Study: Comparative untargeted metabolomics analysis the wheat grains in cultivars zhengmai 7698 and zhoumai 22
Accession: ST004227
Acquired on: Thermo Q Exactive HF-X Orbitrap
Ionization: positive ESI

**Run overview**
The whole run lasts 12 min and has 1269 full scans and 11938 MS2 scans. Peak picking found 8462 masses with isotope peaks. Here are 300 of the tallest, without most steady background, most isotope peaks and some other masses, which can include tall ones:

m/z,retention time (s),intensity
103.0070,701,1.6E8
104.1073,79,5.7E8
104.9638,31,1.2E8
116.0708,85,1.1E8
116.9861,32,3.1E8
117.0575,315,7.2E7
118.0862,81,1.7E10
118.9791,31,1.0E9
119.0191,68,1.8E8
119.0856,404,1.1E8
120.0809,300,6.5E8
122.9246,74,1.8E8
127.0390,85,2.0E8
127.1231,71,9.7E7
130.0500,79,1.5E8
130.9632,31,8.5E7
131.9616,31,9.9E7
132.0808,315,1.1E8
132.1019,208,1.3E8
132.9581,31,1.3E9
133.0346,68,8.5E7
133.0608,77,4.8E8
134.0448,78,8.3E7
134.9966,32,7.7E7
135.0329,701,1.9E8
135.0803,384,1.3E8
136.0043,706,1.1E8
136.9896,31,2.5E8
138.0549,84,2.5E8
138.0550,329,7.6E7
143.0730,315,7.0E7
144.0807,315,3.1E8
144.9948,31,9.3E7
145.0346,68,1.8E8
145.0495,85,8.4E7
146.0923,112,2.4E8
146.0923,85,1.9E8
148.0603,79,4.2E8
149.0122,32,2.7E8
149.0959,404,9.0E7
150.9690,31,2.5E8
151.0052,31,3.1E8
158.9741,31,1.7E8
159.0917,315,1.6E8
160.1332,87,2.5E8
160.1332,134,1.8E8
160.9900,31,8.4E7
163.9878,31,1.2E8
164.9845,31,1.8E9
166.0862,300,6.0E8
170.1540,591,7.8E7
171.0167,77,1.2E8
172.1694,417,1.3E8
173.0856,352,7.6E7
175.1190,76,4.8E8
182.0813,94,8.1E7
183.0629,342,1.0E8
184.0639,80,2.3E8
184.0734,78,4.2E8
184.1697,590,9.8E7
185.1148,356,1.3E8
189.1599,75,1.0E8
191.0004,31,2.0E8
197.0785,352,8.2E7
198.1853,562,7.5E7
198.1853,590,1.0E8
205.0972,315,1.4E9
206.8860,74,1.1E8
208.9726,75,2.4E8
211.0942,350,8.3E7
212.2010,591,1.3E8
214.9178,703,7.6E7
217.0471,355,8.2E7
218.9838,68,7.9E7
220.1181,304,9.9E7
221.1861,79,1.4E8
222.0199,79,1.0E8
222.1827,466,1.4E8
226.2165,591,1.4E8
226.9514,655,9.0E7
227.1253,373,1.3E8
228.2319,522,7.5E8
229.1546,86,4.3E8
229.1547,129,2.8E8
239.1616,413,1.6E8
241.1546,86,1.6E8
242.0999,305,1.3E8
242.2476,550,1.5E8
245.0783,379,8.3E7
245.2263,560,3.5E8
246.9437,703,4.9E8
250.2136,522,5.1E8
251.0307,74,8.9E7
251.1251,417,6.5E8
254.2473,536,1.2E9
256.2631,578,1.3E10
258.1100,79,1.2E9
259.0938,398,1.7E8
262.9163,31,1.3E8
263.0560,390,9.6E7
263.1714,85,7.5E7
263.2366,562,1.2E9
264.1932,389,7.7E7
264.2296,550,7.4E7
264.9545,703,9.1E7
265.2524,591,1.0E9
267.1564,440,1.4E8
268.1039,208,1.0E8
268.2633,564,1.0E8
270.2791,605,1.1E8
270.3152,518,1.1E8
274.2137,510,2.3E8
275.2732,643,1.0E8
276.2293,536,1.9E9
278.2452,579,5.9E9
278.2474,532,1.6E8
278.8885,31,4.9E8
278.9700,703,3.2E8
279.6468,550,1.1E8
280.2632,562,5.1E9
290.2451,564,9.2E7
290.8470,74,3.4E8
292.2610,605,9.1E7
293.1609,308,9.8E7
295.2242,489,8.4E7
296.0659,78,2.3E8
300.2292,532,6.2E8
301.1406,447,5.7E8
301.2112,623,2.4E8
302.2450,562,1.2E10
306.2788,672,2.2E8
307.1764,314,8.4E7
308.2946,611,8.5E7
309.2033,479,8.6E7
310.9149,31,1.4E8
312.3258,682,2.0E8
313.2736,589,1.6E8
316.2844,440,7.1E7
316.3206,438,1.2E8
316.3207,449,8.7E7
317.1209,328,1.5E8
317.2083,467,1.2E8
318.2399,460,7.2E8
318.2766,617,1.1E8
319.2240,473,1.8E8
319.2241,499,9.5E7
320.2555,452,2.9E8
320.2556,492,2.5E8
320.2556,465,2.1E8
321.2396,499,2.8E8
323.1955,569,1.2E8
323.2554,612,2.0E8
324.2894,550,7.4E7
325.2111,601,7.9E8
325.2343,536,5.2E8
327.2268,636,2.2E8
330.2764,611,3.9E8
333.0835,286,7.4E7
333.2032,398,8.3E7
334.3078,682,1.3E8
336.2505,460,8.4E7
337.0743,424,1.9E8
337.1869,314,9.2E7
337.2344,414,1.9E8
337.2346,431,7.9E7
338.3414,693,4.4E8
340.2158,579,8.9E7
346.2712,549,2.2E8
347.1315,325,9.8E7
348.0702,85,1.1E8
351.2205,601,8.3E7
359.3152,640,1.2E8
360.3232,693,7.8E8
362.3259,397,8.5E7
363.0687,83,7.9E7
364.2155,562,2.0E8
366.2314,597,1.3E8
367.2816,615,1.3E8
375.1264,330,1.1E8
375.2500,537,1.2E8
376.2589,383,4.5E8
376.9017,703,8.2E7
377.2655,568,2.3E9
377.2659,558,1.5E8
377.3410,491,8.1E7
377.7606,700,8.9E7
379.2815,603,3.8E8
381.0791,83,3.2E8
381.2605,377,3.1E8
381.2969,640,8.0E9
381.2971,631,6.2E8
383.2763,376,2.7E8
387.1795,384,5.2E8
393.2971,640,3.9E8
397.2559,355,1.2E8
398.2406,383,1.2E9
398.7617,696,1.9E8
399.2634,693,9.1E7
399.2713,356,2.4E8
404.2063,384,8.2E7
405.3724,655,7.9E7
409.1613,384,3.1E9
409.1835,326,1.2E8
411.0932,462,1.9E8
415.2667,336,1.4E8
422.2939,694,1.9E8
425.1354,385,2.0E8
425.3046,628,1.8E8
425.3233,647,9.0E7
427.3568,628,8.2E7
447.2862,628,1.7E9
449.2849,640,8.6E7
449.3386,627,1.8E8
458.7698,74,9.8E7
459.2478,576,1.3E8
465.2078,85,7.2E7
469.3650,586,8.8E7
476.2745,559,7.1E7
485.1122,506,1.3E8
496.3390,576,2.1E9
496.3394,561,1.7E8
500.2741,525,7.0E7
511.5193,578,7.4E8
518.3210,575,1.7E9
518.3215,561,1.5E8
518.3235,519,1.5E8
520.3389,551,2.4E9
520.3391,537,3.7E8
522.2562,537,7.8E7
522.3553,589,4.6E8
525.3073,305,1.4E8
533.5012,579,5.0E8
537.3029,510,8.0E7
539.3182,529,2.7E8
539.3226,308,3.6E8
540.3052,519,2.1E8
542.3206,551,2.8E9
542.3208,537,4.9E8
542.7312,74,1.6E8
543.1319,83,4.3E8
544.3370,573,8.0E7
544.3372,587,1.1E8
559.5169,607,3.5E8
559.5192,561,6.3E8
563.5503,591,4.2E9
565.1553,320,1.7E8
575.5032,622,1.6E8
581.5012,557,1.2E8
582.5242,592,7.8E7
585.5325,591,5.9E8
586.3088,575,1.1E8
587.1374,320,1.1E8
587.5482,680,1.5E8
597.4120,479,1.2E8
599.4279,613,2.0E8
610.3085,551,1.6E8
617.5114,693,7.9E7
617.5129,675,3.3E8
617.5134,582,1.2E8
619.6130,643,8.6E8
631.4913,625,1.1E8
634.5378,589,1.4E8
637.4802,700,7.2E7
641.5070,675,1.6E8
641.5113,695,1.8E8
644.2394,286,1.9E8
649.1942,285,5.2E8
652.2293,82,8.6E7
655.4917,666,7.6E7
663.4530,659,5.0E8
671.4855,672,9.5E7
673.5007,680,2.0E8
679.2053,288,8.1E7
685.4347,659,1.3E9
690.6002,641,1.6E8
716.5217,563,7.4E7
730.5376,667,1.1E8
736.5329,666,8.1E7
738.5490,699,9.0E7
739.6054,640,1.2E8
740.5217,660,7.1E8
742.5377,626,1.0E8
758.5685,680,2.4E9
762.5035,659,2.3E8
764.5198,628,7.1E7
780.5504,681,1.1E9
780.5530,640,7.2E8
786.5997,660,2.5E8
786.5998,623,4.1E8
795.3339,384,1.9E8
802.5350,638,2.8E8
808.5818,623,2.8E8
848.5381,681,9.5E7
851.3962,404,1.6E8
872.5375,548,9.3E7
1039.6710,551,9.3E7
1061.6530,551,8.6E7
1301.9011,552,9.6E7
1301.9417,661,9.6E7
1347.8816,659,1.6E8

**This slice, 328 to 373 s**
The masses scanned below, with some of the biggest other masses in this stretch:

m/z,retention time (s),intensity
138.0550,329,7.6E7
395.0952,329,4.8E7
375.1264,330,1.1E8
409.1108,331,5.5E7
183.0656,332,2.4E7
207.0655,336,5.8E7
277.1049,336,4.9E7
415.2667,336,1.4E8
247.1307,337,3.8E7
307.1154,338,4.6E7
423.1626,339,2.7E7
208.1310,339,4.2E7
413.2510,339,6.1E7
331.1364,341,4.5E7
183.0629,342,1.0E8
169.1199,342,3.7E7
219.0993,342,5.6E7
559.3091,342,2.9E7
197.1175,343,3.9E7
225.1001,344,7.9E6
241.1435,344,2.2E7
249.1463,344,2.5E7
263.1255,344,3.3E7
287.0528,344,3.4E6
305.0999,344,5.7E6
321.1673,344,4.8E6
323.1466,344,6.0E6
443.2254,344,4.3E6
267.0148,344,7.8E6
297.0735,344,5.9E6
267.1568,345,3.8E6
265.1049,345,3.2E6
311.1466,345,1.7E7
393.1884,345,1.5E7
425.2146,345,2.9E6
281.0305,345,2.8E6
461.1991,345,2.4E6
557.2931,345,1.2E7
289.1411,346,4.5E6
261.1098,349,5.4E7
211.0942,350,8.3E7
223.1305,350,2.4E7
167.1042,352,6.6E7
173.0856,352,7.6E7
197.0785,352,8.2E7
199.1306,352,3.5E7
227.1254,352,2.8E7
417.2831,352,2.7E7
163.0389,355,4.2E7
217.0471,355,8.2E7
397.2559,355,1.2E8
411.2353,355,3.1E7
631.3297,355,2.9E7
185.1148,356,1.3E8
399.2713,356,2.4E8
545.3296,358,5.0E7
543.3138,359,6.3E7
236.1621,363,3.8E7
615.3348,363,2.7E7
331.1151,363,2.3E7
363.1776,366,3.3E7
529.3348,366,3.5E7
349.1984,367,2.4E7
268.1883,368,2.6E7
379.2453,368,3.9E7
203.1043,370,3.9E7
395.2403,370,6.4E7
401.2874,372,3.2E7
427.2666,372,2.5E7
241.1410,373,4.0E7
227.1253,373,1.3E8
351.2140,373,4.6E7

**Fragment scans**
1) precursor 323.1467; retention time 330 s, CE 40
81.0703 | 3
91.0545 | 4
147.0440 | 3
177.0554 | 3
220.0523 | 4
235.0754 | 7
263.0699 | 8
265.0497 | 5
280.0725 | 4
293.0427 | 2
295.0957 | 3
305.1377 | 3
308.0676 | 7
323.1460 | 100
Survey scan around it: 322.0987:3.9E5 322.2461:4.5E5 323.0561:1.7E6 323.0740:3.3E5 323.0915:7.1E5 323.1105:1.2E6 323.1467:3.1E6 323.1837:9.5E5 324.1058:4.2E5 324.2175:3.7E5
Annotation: Mass differences fit H2O to 305.1377. Best ion formula, uncertain: C15H24NaO6+. Another ion of the same compound would help confirm this. The spectrum may be mixed.

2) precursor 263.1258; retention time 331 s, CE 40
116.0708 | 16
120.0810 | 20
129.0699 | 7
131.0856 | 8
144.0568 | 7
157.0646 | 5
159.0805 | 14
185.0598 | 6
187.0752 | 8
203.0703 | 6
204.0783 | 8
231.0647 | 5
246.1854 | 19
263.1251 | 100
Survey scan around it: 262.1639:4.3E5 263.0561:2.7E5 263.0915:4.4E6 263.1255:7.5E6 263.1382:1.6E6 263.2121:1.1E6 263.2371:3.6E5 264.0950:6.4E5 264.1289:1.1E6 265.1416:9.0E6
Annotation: Low-mass fragments fit 120.0810 C8H10N+, 116.0708 C5H10NO2+. No formula scored well. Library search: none. The spectrum may be mixed.

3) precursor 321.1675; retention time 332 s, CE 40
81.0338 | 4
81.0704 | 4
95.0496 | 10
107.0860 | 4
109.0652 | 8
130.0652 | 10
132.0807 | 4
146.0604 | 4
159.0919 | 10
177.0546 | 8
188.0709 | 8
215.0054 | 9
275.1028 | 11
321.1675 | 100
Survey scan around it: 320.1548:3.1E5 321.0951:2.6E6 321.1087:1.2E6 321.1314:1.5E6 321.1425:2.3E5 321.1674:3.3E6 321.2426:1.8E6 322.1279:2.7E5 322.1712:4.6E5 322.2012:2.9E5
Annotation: Composition C16H26NaO5+; not identified further. A better scan would help confirm this. The spectrum may be mixed.

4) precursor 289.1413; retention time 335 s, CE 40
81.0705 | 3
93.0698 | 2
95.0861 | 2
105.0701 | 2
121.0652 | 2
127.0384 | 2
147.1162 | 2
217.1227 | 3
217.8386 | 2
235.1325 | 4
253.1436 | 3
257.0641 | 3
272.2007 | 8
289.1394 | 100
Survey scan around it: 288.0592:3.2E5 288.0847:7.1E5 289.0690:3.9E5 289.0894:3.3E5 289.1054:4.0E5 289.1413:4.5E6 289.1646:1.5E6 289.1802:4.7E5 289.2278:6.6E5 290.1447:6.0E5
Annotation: Low-mass fragments fit 121.0652 C8H9O+, 105.0701 C8H9+, 95.0861 C7H11+, 93.0698 C7H9+, 81.0705 C6H9+. No formula scored well. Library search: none.

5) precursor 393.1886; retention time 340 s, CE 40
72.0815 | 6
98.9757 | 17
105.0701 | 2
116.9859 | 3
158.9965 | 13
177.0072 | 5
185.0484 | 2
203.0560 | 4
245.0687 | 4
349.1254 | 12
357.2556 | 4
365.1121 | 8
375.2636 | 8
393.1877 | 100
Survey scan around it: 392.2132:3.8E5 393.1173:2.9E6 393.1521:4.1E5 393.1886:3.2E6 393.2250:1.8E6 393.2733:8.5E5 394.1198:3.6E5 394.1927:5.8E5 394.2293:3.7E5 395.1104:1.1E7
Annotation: Low-mass fragments fit 105.0701 C8H9+, 72.0815 C4H10N+. No formula scored well. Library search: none. The spectrum may be mixed.

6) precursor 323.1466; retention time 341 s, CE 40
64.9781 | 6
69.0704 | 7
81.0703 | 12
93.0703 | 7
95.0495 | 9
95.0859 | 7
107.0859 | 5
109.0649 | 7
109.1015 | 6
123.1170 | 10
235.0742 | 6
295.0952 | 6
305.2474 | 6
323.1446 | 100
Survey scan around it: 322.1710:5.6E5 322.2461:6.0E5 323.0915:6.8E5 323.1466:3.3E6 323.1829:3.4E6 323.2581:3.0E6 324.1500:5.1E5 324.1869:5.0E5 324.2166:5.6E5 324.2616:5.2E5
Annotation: Low-mass fragments fit 123.1170 C9H15+, 95.0859 C7H11+, 95.0495 C6H7O+, 81.0703 C6H9+, 69.0704 C5H9+. Ranked ion formulas (unconfirmed): C15H24NaO6+ 0.49. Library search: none. The spectrum may be mixed.

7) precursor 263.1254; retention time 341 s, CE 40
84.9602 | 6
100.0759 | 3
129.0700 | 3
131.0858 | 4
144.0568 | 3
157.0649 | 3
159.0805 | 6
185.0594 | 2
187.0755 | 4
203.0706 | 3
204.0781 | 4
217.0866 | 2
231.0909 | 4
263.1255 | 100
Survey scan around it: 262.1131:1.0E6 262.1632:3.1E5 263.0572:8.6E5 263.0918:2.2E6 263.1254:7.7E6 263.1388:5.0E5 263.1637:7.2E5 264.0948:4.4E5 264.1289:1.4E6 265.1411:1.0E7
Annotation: No formula scored well. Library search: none.

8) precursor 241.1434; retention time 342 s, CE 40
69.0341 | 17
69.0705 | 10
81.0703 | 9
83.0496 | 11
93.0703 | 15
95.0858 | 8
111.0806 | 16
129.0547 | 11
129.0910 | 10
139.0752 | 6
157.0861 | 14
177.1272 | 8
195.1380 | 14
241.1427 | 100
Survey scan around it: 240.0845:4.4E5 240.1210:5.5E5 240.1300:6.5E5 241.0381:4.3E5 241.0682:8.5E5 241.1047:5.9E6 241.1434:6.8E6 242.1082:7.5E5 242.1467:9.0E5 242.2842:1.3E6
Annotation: Mass differences fit CH2O2 to 195.1380, CH2O2 + H2O to 177.1272, C6H10O4 to 95.0858. Likely formula C13H20O4 ([M+H]+, ion C13H21O4+). Estimated probability 0.89. The spectrum may be mixed.

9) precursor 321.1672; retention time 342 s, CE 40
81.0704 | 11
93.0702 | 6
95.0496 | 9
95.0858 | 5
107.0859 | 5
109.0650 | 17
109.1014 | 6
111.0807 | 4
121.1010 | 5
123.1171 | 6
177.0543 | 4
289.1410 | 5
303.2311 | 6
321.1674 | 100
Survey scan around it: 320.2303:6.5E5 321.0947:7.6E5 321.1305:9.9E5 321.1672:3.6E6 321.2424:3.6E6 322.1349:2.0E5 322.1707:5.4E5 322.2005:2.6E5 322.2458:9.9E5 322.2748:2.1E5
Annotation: Likely formula C16H26O5 ([M+Na]+, ion C16H26NaO5+). Estimated probability 0.94.

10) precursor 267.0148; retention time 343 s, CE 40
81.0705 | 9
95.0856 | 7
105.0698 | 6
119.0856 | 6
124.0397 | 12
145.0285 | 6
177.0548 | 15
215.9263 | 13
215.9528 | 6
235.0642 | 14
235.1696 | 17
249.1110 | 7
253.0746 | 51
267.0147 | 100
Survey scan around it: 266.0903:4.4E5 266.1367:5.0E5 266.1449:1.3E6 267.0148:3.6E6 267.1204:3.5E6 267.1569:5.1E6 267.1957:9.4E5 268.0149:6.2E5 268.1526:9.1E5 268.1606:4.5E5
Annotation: No formula scored well. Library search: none. The spectrum may be mixed.

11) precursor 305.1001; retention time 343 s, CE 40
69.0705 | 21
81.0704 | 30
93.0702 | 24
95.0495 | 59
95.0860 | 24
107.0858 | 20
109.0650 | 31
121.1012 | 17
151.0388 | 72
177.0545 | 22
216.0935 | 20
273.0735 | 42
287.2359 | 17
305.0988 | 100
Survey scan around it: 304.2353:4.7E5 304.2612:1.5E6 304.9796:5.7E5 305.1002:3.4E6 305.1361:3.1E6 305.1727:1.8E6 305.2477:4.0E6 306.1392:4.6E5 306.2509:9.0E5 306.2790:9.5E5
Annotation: Low-mass fragments fit 95.0860 C7H11+, 95.0495 C6H7O+, 93.0702 C7H9+, 81.0704 C6H9+, 69.0705 C5H9+. No formula scored well. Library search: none. The spectrum may be mixed.

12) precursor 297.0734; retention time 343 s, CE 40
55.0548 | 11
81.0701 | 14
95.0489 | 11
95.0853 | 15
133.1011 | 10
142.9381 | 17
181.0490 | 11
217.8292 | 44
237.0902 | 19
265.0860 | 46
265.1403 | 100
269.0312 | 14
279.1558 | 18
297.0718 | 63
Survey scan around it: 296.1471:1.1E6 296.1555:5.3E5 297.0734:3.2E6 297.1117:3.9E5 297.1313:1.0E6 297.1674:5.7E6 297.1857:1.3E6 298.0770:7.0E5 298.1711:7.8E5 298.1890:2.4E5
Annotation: Best ion formula, uncertain: C15H14NaO5+. The spectrum may be mixed.

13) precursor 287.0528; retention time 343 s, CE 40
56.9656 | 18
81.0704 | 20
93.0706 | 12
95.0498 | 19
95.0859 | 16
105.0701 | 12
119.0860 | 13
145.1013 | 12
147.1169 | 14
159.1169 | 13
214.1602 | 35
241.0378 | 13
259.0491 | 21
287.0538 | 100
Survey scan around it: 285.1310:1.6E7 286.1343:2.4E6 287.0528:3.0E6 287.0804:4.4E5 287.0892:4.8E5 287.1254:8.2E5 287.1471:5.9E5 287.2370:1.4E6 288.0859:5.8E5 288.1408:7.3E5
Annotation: Composition C13H12NaO6+; not identified further. Another ion of the same compound would help confirm this. The spectrum may be mixed.

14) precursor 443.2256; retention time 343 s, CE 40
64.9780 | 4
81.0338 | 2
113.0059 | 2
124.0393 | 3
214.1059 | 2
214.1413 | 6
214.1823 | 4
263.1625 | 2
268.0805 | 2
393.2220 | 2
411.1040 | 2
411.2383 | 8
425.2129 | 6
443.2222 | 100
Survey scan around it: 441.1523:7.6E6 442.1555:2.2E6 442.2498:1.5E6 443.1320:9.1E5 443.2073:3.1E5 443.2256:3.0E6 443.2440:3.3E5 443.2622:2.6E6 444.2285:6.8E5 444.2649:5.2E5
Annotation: Low-mass fragments fit 81.0338 C5H5O+. No formula scored well. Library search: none. The spectrum may be mixed.

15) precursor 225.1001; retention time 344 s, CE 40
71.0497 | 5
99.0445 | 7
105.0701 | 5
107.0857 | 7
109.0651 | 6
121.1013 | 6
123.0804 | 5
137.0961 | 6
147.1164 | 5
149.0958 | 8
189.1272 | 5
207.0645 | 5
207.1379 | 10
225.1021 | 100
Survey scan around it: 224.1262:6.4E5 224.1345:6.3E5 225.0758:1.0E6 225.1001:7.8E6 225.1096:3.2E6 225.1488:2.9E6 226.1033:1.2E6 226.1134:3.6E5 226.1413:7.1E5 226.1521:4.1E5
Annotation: Low-mass fragments fit 121.1013 C9H13+, 109.0651 C7H9O+, 107.0857 C8H11+, 105.0701 C8H9+, 71.0497 C4H7O+. No formula scored well. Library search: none.

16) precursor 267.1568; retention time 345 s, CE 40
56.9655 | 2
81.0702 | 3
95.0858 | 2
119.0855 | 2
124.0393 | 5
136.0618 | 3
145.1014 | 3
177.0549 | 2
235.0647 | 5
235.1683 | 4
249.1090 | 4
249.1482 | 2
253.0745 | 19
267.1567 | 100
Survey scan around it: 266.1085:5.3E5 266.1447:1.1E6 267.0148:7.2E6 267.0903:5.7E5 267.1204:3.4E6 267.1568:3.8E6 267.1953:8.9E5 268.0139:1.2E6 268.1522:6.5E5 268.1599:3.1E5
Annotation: Best ion formula, uncertain: C13H24NaO4+. This spectrum alone may not be enough to confirm it. The spectrum may be mixed.

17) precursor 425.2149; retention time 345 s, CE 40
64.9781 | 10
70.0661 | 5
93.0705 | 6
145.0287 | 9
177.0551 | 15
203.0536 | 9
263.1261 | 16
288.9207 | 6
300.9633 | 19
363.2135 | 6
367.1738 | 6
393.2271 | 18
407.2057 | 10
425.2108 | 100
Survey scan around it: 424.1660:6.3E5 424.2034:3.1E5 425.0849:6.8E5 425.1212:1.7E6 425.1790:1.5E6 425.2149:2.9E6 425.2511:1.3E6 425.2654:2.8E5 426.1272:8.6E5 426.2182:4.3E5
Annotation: Mass differences fit H2O to 407.2057. Low-mass fragments fit 93.0705 C7H9+, 70.0661 C4H8N+. No formula scored well. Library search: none. The spectrum may be mixed.

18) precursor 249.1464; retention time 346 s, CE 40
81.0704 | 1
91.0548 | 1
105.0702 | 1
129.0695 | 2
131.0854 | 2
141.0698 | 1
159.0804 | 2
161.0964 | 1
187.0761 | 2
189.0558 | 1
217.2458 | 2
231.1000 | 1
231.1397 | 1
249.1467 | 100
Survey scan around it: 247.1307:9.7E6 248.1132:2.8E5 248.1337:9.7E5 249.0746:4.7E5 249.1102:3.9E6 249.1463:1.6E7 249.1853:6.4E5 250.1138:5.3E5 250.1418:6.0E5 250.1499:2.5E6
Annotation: Composition C13H22NaO3+; not identified further. Another ion of the same compound would help confirm this.

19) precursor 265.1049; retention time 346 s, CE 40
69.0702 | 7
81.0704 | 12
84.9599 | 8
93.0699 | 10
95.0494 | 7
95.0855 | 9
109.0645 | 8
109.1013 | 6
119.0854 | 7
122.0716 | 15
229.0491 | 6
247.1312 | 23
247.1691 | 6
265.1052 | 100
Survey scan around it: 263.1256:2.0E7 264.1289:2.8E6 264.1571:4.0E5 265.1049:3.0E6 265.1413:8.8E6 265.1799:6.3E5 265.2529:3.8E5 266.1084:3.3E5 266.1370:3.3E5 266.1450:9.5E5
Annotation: Composition C12H18NaO5+; not identified further. Another ion of the same compound would help confirm this. Estimated probability 0.98. The spectrum may be mixed.

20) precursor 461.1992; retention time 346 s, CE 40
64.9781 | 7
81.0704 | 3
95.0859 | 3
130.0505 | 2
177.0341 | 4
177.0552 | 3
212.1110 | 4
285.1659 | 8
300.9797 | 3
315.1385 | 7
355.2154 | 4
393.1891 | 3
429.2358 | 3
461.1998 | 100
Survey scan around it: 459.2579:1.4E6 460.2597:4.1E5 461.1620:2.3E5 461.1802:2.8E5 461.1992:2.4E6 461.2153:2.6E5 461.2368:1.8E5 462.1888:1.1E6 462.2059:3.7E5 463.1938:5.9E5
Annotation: Low-mass fragments fit 130.0505 C5H8NO3+, 95.0859 C7H11+, 81.0704 C6H9+. No formula scored well. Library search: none.

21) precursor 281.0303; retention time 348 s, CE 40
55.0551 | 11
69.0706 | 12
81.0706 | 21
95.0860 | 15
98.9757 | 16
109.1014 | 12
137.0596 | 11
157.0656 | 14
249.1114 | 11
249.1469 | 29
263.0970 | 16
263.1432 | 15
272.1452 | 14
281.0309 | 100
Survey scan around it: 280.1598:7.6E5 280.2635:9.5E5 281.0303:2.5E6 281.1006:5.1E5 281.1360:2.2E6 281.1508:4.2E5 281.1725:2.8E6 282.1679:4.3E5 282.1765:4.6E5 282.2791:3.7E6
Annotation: Low-mass fragments fit 69.0706 C5H9+, 55.0551 C4H7+. No formula scored well. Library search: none. The spectrum may be mixed.

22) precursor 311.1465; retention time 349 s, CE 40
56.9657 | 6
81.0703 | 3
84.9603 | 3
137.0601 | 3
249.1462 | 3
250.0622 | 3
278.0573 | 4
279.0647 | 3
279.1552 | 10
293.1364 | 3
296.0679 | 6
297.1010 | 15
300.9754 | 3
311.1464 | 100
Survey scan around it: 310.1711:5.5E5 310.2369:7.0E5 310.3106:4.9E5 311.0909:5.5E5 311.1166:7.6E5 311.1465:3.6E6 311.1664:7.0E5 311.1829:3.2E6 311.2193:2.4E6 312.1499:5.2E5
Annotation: Best ion formula, uncertain: C14H24NaO6+. A better scan would help confirm this. The spectrum may be mixed.

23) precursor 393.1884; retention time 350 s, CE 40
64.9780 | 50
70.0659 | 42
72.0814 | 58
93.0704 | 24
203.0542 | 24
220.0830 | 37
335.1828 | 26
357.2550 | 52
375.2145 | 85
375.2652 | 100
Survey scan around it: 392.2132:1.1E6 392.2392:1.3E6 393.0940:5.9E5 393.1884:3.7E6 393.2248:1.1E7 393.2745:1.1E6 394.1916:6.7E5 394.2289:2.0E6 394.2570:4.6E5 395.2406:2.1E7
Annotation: Low-mass fragments fit 93.0704 C7H9+, 72.0814 C4H10N+, 70.0659 C4H8N+. No formula scored well. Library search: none. The spectrum may be mixed.

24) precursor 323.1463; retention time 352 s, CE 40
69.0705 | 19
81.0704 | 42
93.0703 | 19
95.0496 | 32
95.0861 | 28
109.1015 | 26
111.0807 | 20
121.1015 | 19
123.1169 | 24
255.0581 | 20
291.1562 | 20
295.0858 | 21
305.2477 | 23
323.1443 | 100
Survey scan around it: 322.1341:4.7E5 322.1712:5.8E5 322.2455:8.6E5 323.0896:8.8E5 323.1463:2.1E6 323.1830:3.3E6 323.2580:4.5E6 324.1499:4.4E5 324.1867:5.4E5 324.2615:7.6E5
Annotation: Best ion formula, uncertain: C15H24NaO6+. Another ion of the same compound would help confirm this. Estimated probability 0.84. The spectrum may be mixed.

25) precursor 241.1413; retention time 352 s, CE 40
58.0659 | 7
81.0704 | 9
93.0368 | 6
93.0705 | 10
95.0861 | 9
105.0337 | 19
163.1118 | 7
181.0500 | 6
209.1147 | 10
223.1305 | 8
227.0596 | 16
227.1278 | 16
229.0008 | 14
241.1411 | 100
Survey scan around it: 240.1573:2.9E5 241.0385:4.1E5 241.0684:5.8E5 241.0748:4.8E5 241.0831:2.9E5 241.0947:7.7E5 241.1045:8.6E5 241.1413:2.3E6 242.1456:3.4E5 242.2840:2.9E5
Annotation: Mass differences fit H2O to 223.1305, CH4O to 209.1147. Best ion formula, uncertain: C11H22NaO4+. A better scan would help confirm this. The spectrum may be mixed.

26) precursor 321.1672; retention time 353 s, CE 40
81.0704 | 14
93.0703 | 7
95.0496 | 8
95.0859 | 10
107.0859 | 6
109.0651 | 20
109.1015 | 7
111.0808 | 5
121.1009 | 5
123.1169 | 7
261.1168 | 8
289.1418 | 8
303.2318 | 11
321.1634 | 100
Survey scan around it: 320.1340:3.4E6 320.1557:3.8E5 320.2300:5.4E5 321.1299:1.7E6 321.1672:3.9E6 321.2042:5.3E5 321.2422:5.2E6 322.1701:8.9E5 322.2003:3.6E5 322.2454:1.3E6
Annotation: Mass differences fit CH4O to 289.1418. Low-mass fragments fit 123.1169 C9H15+, 109.0651 C7H9O+, 95.0859 C7H11+, 95.0496 C6H7O+, 81.0704 C6H9+. No formula scored well. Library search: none. The spectrum may be mixed.

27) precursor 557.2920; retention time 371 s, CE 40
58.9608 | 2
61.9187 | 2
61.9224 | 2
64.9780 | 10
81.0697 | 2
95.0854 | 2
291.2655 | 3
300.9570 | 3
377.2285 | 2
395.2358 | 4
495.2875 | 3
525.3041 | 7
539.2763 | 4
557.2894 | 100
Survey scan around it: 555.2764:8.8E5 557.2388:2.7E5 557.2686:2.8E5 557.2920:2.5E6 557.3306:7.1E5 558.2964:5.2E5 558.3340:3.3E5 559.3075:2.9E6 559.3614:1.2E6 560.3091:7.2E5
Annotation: Mass differences fit C6H12O6 to 377.2285. Low-mass fragments fit 95.0854 C7H11+, 81.0697 C6H9+. No formula scored well. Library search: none.

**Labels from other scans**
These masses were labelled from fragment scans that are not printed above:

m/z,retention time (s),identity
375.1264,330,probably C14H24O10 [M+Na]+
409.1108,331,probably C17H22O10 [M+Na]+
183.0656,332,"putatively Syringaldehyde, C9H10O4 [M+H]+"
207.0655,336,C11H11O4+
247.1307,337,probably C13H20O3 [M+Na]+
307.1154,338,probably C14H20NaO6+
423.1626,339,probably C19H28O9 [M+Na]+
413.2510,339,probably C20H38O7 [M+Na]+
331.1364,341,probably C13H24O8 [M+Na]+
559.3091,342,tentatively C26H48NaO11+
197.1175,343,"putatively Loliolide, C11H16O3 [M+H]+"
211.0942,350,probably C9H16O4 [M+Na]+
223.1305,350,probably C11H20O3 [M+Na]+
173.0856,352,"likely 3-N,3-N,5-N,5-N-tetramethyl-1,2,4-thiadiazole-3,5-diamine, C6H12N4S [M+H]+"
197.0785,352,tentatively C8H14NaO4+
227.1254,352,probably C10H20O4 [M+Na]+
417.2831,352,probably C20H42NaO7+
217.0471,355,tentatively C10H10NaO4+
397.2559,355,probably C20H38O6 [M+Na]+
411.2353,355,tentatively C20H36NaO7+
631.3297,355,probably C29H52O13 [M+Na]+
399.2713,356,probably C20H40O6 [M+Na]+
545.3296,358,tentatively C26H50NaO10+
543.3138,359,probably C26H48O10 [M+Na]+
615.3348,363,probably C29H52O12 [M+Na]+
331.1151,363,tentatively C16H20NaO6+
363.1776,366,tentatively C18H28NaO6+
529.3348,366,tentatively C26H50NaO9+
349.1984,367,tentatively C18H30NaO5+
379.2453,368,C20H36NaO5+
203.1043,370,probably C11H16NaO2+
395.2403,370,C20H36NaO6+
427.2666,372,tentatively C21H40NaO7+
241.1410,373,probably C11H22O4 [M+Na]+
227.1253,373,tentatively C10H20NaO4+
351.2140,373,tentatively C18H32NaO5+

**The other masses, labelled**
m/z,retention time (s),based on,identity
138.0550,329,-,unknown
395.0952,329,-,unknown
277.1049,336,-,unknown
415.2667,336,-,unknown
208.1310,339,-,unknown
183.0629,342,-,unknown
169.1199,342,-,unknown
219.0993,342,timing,probably [M+Na]+ of the molecule that gives 197.1175 (putatively Loliolide)
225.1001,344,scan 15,unknown
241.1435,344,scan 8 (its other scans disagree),probably C13H20O4 [M+H]+ (the spectrum may be mixed)
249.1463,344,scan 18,probably C13H22NaO3+
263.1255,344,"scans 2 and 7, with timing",probably [M+Na]+ of the molecule that gives 241.1435 (C13H20O4)
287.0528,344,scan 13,probably C13H12NaO6+ (the spectrum may be mixed)
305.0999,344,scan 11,unknown
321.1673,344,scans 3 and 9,probably C16H26O5 [M+Na]+
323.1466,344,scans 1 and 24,tentatively C15H24NaO6+ (the spectrum may be mixed)
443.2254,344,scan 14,unknown
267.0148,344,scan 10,unknown
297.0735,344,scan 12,tentatively C15H14NaO5+ (the spectrum may be mixed)
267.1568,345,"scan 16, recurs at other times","tentatively C13H24NaO4+ (the spectrum may be mixed) (perhaps background, or a peak's tail)"
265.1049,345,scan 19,probably C12H18NaO5+ (the spectrum may be mixed)
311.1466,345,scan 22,tentatively C14H24NaO6+ (the spectrum may be mixed)
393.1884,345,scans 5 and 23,unknown
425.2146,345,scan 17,unknown
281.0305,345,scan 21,unknown
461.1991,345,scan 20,unknown
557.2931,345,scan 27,unknown
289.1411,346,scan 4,unknown
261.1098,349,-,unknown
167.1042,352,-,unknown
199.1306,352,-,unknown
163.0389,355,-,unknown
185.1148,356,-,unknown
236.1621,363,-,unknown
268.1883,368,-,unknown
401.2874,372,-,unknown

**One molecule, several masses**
- At 343 s, 2 masses probably come from one molecule, putatively Loliolide (C11H16O3): 197.1175 [M+H]+ and 219.0993 [M+Na]+.
- At 344 s, 2 masses probably come from one molecule, C13H20O4: 241.1435 [M+H]+ and 263.1255 [M+Na]+.